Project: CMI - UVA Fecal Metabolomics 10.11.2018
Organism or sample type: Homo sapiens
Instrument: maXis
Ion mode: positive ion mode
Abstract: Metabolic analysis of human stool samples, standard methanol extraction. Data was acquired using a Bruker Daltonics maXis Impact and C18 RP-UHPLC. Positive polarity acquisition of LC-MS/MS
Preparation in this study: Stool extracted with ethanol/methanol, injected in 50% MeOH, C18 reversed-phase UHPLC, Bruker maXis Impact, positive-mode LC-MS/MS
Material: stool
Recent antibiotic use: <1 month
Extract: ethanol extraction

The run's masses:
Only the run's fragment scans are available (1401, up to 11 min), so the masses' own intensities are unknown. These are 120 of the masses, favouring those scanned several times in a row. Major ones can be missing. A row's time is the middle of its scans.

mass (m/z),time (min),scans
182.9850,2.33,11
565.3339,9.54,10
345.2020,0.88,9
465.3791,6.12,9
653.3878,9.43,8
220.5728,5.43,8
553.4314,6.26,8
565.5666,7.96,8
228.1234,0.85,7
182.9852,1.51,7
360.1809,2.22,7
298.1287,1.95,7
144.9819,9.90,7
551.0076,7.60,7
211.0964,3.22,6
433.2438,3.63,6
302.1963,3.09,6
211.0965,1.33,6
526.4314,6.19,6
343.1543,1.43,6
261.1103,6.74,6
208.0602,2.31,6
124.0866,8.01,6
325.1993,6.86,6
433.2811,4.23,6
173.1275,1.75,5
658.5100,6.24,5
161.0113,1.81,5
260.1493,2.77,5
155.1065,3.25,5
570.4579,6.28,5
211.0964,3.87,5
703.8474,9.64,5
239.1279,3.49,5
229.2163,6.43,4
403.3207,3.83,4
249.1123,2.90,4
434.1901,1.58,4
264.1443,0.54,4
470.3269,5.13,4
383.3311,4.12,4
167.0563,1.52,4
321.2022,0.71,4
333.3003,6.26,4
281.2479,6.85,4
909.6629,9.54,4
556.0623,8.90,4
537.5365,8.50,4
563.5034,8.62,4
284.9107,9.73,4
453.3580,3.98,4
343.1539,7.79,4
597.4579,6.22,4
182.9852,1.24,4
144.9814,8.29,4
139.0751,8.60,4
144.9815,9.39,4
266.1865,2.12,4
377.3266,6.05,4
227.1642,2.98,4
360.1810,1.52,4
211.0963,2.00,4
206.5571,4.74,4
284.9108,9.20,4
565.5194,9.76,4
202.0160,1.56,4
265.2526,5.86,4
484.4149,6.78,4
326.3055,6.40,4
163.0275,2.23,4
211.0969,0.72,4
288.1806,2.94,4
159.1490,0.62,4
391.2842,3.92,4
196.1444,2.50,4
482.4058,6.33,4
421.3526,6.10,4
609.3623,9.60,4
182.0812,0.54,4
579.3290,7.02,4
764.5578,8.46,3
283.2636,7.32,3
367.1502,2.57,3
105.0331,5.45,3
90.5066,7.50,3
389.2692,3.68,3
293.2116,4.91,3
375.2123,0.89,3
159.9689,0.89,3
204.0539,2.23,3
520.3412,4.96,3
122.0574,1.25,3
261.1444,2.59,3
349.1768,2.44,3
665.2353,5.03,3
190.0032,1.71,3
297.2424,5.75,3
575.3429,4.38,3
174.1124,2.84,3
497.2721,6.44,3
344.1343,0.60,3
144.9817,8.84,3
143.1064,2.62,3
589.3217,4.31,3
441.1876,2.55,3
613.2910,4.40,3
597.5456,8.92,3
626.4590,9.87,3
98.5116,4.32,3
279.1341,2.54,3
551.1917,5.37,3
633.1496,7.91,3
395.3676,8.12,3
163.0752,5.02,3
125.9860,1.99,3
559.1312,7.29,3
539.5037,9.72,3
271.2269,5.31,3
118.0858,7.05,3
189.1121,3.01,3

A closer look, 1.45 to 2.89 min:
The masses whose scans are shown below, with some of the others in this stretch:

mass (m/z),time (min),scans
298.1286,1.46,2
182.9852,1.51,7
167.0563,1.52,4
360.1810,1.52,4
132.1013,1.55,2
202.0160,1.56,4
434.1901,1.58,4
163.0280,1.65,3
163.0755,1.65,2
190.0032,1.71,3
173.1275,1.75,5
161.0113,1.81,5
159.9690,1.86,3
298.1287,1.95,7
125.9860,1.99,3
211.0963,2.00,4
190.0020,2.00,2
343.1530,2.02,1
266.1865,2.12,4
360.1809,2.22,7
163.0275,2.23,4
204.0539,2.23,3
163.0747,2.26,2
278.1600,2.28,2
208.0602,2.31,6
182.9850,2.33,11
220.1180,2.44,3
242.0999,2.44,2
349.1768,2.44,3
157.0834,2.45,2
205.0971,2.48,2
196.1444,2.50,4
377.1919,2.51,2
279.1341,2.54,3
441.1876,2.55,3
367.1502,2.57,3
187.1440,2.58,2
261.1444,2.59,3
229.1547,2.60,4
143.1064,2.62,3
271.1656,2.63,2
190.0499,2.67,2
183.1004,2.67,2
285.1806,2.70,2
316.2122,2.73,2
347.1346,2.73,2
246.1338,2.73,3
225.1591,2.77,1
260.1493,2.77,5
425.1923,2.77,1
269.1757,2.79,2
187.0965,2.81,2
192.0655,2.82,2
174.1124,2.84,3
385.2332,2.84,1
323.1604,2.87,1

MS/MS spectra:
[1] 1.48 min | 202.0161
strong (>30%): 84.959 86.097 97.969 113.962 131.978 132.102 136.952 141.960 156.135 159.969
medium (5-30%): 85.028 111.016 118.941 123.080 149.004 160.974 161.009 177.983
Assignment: Losses from the precursor: C3H6 to 159.969. Fragments with one fitting formula: 85.028 C4H5O2+.

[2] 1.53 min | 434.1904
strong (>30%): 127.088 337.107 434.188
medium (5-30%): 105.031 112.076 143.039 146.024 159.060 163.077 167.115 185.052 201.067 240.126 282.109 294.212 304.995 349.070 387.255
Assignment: Tentative composition C25H28N3O2S+. This scan alone may not settle the call.

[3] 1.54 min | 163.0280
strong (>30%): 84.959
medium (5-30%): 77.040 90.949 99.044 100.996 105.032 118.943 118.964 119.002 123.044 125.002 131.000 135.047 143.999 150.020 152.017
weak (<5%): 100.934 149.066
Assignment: Reads as inorganic or metal-containing ion. This scan alone may not settle the call. (p = 0.78)

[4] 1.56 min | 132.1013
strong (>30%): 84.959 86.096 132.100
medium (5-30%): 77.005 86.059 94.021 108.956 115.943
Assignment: Losses from the precursor: CH2O2 to 86.096, C2H6O to 86.059.

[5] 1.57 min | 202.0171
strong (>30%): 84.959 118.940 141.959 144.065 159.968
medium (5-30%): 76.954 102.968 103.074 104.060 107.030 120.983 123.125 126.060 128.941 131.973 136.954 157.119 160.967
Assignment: No confident match or formula.

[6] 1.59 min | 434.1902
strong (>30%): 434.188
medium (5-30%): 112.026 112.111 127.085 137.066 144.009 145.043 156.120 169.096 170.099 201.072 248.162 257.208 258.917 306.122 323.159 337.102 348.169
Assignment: Tentative composition C25H28N3O2S+. This scan alone may not settle the call.

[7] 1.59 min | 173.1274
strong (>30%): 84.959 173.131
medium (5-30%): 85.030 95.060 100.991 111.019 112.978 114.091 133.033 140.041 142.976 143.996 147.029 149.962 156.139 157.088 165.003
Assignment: Fragments with one fitting formula: 114.091 C6H12NO+.

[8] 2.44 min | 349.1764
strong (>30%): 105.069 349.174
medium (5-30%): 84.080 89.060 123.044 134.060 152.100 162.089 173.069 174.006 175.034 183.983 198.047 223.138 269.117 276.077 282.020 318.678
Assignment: Fragments with one fitting formula: 123.044 C7H7O2+, 105.069 C8H9+, 84.080 C5H10N+. Possible markers: 84.080 (lysine or pipecolate immonium).

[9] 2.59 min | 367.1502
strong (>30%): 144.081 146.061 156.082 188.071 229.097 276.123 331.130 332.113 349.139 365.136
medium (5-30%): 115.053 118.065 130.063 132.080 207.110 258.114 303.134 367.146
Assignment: Tentatively 1-beta-D-Glucopyranosyl-L-tryptophan, NC(Cc1cn(C2OC(CO)C(O)C(O)C2O)c2ccccc12)C(=O)O (C17H22N2O7, [M+H]+). (p = 0.66).
Candidates for C17H22N2O7 [M+H]+, with the chance of each: 1-beta-D-Glucopyranosyl-L-tryptophan, NC(Cc1cn(C2OC(CO)C(O)C(O)C2O)c2ccccc12)C(=O)O, p=0.66; Tryptophan 2-C-mannoside, NC(Cc1c(C2OC(CO)C(O)C(O)C2O)[nH]c2ccccc12)C(=O)O, p=0.09; something else, p=0.25
Peak assignments: 367.146: C17H23N2O7+ (precursor); 349.139: C17H21N2O6+; 332.113: C17H18NO6+; 303.134: C16H19N2O4+; 276.123: C15H18NO4+; 229.097: C13H13N2O2+; 188.071: C11H10NO2+; 144.081: C10H10N+; 132.080: C9H10N+; 118.065: C8H8N+; 115.053: C9H7+

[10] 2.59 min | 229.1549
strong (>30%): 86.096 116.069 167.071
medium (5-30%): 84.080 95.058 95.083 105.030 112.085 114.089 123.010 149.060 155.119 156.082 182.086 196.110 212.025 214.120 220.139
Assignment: Likely formula C11H20N2O3 ([M+H]+, ion C11H21N2O3+). Some main peaks are unassigned, so the spectrum may be mixed.

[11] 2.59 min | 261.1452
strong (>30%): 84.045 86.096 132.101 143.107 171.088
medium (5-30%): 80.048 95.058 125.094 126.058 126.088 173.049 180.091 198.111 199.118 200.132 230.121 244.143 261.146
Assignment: Tentatively gamma-Glutamylleucine, CC(C)CC(NC(=O)CCC(N)C(=O)O)C(=O)O or a related isomer (C11H20N2O5, [M+H]+). (p = 0.54). Class: Carboxylic acids and derivatives. This scan alone may not settle the call.
Candidates for C11H20N2O5 [M+H]+, with the chance of each: gamma-Glutamylleucine, CC(C)CC(NC(=O)CCC(N)C(=O)O)C(=O)O, p=0.32; gamma-Glu-Ile, CCC(C)C(NC(=O)CCC(N)C(=O)O)C(=O)O, p=0.19; 2-[[(4S)-4-amino-4-carboxybutanoyl]amino]hexanoic acid, CCCCC(NC(=O)CCC(N)C(=O)O)C(=O)O, p=0.07; Glu-Leu, CC(C)CC(NC(=O)C(N)CCC(=O)O)C(=O)O, p=0.03; something else, p=0.39
Peak assignments: 261.146: C11H21N2O5+ (precursor); 198.111: C10H16NO3+; 143.107: C8H15O2+; 132.101: C6H14NO2+; 86.096: C5H12N+; 84.045: C4H6NO+

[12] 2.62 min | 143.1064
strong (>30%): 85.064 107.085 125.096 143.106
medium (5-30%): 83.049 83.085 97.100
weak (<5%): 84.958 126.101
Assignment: Likely formula C8H14O2 ([M+H]+, ion C8H15O2+). This scan alone may not settle the call. (p = 0.73).
Peak assignments: 143.106: C8H15O2+ (precursor); 125.096: C8H13O+; 107.085: C8H11+; 97.100: C7H13+; 83.085: C6H11+; 83.049: C5H7O+

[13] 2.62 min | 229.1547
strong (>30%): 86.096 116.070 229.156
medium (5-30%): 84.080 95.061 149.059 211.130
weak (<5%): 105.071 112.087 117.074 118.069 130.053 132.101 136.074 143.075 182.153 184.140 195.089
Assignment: Likely formula C11H20N2O3 ([M+H]+, ion C11H21N2O3+). This scan alone may not settle the call. (p = 0.85).
Candidates for C11H20N2O3 [M+H]+, with the chance of each: H-Ile-Pro-OH, CCC(C)C(N)C(=O)N1CCCC1C(=O)O, p=0.13; Leucylproline, CC(C)CC(N)C(=O)N1CCCC1C(=O)O, p=0.06; something else, p=0.81
Peak assignments: 229.156: C11H21N2O3+ (precursor); 132.101: C6H14NO2+; 116.070: C5H10NO2+; 95.061: C5H7N2+; 86.096: C5H12N+; 84.080: C5H10N+

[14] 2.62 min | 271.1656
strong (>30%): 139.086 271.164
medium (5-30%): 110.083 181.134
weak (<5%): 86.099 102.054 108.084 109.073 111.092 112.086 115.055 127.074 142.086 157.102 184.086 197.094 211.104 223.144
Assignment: Likely formula C13H22N2O4 ([M+H]+, ion C13H23N2O4+). This scan alone may not settle the call. (p = 0.72).
Peak assignments: 271.164: C13H23N2O4+ (precursor); 223.144: C12H19N2O2+; 181.134: C10H17N2O+; 157.102: C12H13+; 142.086: C7H12NO2+; 139.086: C7H11N2O+; 111.092: C6H11N2+; 102.054: C4H8NO2+

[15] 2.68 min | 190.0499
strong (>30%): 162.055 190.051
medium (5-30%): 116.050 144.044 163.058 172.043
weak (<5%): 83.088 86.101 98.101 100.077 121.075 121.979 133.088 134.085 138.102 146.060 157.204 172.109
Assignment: Likely formula C10H7NO3 ([M+H]+, ion C10H8NO3+). This scan alone may not settle the call. (p = 0.86).
Candidates for C10H7NO3 [M+H]+, with the chance of each: 8-hydroxy-2-quinolinecarboxylic acid, O=C(O)c1ccc2cccc(O)c2n1, p=0.18; Kynurenic acid, O=C(O)c1cc(=O)c2ccccc2[nH]1, p=0.15; something else, p=0.67
Peak assignments: 190.051: C10H8NO3+ (precursor); 162.055: C9H8NO2+; 144.044: C9H6NO+; 116.050: C8H6N+

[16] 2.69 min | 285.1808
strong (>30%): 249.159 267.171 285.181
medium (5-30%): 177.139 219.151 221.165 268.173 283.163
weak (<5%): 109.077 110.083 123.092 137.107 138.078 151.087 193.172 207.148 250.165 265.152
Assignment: Likely formula C14H24N2O4 ([M+H]+, ion C14H25N2O4+). (p = 0.88).
Peak assignments: 285.181: C14H25N2O4+ (precursor); 267.171: C14H23N2O3+; 249.159: C14H21N2O2+; 221.165: C13H21N2O+; 177.139: C11H17N2+; 123.092: C7H11N2+

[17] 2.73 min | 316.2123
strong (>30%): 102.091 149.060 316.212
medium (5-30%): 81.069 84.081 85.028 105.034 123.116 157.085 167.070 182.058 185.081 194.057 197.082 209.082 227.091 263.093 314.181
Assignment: Tentative composition C16H30NO5+. This scan alone may not settle the call. (p = 0.87).
Candidates, with the chance of each: COC(=O)CCC(=O)OCCN1C(C)(C)CC(O)CC1(C)C as [M+H]+, p=0.32; CCCCCC(=O)CCC1C(O)CC(=O)C1CCC(=O)O as [M+NH4]+, p=0.04; C=C(CC(=O)OC)OOCCN1C(C)(C)CC(O)CC1(C)C as [M+H]+, p=0.03; COC(=O)CCC(=O)OCCN1C(C)(C)CCC(O)C1(C)C as [M+H]+, p=0.03; something else, p=0.58
Peak assignments: 316.212: C16H30NO5+ (precursor); 185.081: C9H13O4+; 167.070: C9H11O3+; 149.060: C9H9O2+; 123.116: C9H15+; 105.034: C7H5O+; 102.091: C5H12NO+; 85.028: C4H5O2+; 84.081: C5H10N+

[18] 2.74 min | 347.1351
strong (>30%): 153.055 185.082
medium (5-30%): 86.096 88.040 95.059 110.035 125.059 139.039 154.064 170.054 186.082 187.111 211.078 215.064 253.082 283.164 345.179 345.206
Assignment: Tentative composition C16H19N4O5+. (p = 0.83).
Peak assignments: 253.082: C11H13N2O5+; 187.111: C13H15O+; 185.082: C10H9N4+; 153.055: C8H9O3+; 139.039: C7H7O3+; 125.059: C7H9O2+; 110.035: C4H4N3O+; 95.059: C5H7N2+; 86.096: C5H12N+

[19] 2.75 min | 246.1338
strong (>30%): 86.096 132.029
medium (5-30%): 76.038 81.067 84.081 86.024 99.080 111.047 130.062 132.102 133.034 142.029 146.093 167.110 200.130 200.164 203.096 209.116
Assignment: Likely formula C11H19NO5 ([M+H]+, ion C11H20NO5+). (p = 0.79).
Candidates for C11H19NO5 [M+H]+, with the chance of each: 2-(4-carboxybutanoylamino)-4-methylpentanoic acid, CC(C)CC(NC(=O)CCCC(=O)O)C(=O)O, p=0.14; something else, p=0.86
Peak assignments: 132.102: C6H14NO2+; 132.029: C4H6NO4+; 99.080: C6H11O+; 86.096: C5H12N+; 86.024: C3H4NO2+; 84.081: C5H10N+

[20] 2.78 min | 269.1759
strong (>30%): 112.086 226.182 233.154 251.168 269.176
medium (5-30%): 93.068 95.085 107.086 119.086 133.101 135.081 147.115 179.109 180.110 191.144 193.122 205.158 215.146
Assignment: Losses from the precursor: 2 H2O to 233.154. Fragments with one fitting formula: 135.081 C9H11O+, 133.101 C10H13+, 119.086 C9H11+, 107.086 C8H11+, 95.085 C7H11+.

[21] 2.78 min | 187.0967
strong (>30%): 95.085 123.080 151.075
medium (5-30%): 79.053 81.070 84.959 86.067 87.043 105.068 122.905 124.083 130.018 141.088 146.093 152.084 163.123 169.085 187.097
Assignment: Likely formula C9H14O4 ([M+H]+, ion C9H15O4+). (p = 0.89).
Peak assignments: 187.097: C9H15O4+ (precursor); 169.085: C9H13O3+; 151.075: C9H11O2+; 123.080: C8H11O+; 95.085: C7H11+; 87.043: C4H7O2+; 81.070: C6H9+; 79.053: C6H7+

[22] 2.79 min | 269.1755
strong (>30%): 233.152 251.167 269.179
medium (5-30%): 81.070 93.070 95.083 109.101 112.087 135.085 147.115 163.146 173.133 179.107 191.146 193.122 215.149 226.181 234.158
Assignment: Fragments with one fitting formula: 112.087 C5H10N3+, 109.101 C8H13+, 93.070 C7H9+, 81.070 C6H9+.

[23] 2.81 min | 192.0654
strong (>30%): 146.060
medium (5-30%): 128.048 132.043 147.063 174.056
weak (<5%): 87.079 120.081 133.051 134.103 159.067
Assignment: The ion is C10H10NO3+. This scan alone may not settle the call. (p = 0.98).
Peak assignments: 174.056: C10H8NO2+; 146.060: C9H8NO+; 128.048: C9H6N+; 120.081: C8H10N+

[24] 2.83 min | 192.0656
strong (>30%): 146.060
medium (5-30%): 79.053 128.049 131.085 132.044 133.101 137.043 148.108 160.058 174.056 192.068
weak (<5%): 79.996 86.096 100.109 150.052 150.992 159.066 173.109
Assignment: Likely formula C10H9NO3 ([M+H]+, ion C10H10NO3+). (p = 0.73).
Candidates for C10H9NO3 [M+H]+, with the chance of each: (2-oxo-2,3-dihydro-1H-indol-3-yl)acetic acid, O=C(O)CC1C(O)=Nc2ccccc21, p=0.10; something else, p=0.90
Peak assignments: 146.060: C9H8NO+; 132.044: C8H6NO+; 128.049: C9H6N+

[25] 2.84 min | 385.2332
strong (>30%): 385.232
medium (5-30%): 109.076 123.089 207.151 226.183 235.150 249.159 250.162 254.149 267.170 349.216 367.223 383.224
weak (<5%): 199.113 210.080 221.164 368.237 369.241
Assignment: Tentative composition C19H33N2O6+.

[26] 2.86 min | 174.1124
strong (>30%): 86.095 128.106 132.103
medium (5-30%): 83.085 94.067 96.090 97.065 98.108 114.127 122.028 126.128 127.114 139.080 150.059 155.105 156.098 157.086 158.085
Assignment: Likely formula C8H15NO3 ([M+H]+, ion C8H16NO3+).

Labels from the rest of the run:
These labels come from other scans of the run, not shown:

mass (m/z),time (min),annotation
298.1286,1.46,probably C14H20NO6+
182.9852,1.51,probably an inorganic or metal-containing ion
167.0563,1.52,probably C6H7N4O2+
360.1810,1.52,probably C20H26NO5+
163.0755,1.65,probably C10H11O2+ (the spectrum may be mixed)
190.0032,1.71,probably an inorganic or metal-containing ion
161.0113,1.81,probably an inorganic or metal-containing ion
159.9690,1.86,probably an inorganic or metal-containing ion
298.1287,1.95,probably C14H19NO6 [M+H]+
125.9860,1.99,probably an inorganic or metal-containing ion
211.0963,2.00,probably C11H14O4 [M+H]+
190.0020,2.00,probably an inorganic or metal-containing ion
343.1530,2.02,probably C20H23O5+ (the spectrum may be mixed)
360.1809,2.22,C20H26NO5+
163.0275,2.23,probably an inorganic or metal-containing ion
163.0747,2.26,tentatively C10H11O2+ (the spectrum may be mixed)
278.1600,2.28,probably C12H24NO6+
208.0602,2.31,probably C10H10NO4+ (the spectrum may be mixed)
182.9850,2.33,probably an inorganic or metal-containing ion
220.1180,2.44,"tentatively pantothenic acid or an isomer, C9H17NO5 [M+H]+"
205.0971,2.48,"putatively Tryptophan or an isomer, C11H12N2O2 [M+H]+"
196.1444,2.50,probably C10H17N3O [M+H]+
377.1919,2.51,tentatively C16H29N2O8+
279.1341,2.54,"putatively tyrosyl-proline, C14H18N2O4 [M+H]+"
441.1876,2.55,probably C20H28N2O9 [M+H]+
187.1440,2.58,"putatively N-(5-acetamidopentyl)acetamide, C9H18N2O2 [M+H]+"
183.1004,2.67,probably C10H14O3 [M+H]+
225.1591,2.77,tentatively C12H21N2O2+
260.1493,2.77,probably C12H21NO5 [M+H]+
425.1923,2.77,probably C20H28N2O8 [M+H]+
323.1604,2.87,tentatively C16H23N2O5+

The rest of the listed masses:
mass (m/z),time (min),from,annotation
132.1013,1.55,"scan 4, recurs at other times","not assigned (perhaps background, or a peak's tail)"
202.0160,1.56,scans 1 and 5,not assigned
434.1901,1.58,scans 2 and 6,tentatively C25H28N3O2S+
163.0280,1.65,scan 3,probably an inorganic or metal-containing ion
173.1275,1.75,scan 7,not assigned
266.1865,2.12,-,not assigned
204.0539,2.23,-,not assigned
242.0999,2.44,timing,probably [M+Na]+ of the molecule that gives 220.1180 (tentatively pantothenic acid or an isomer)
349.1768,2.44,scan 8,not assigned
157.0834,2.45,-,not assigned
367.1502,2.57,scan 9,"tentatively 1-beta-D-Glucopyranosyl-L-tryptophan, C17H22N2O7 [M+H]+"
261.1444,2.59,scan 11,"tentatively gamma-Glutamylleucine or an isomer, C11H20N2O5 [M+H]+"
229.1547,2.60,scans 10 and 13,probably C11H20N2O3 [M+H]+ (the spectrum may be mixed)
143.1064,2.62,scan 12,probably C8H14O2 [M+H]+
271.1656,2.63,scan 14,probably C13H22N2O4 [M+H]+
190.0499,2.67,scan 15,probably C10H7NO3 [M+H]+
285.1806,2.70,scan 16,probably C14H24N2O4 [M+H]+
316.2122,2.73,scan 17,tentatively C16H30NO5+
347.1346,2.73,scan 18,tentatively C16H19N4O5+
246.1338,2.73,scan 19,probably C11H19NO5 [M+H]+
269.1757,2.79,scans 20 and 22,not assigned
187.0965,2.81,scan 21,probably C9H14O4 [M+H]+
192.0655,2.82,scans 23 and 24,probably C10H9NO3 [M+H]+
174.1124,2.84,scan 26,probably C8H15NO3 [M+H]+
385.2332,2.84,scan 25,tentatively C19H33N2O6+

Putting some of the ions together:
- At 2.44 min, 2 masses probably come from one molecule, tentatively pantothenic acid or an isomer (C9H17NO5): 220.1180 [M+H]+ and 242.0999 [M+Na]+.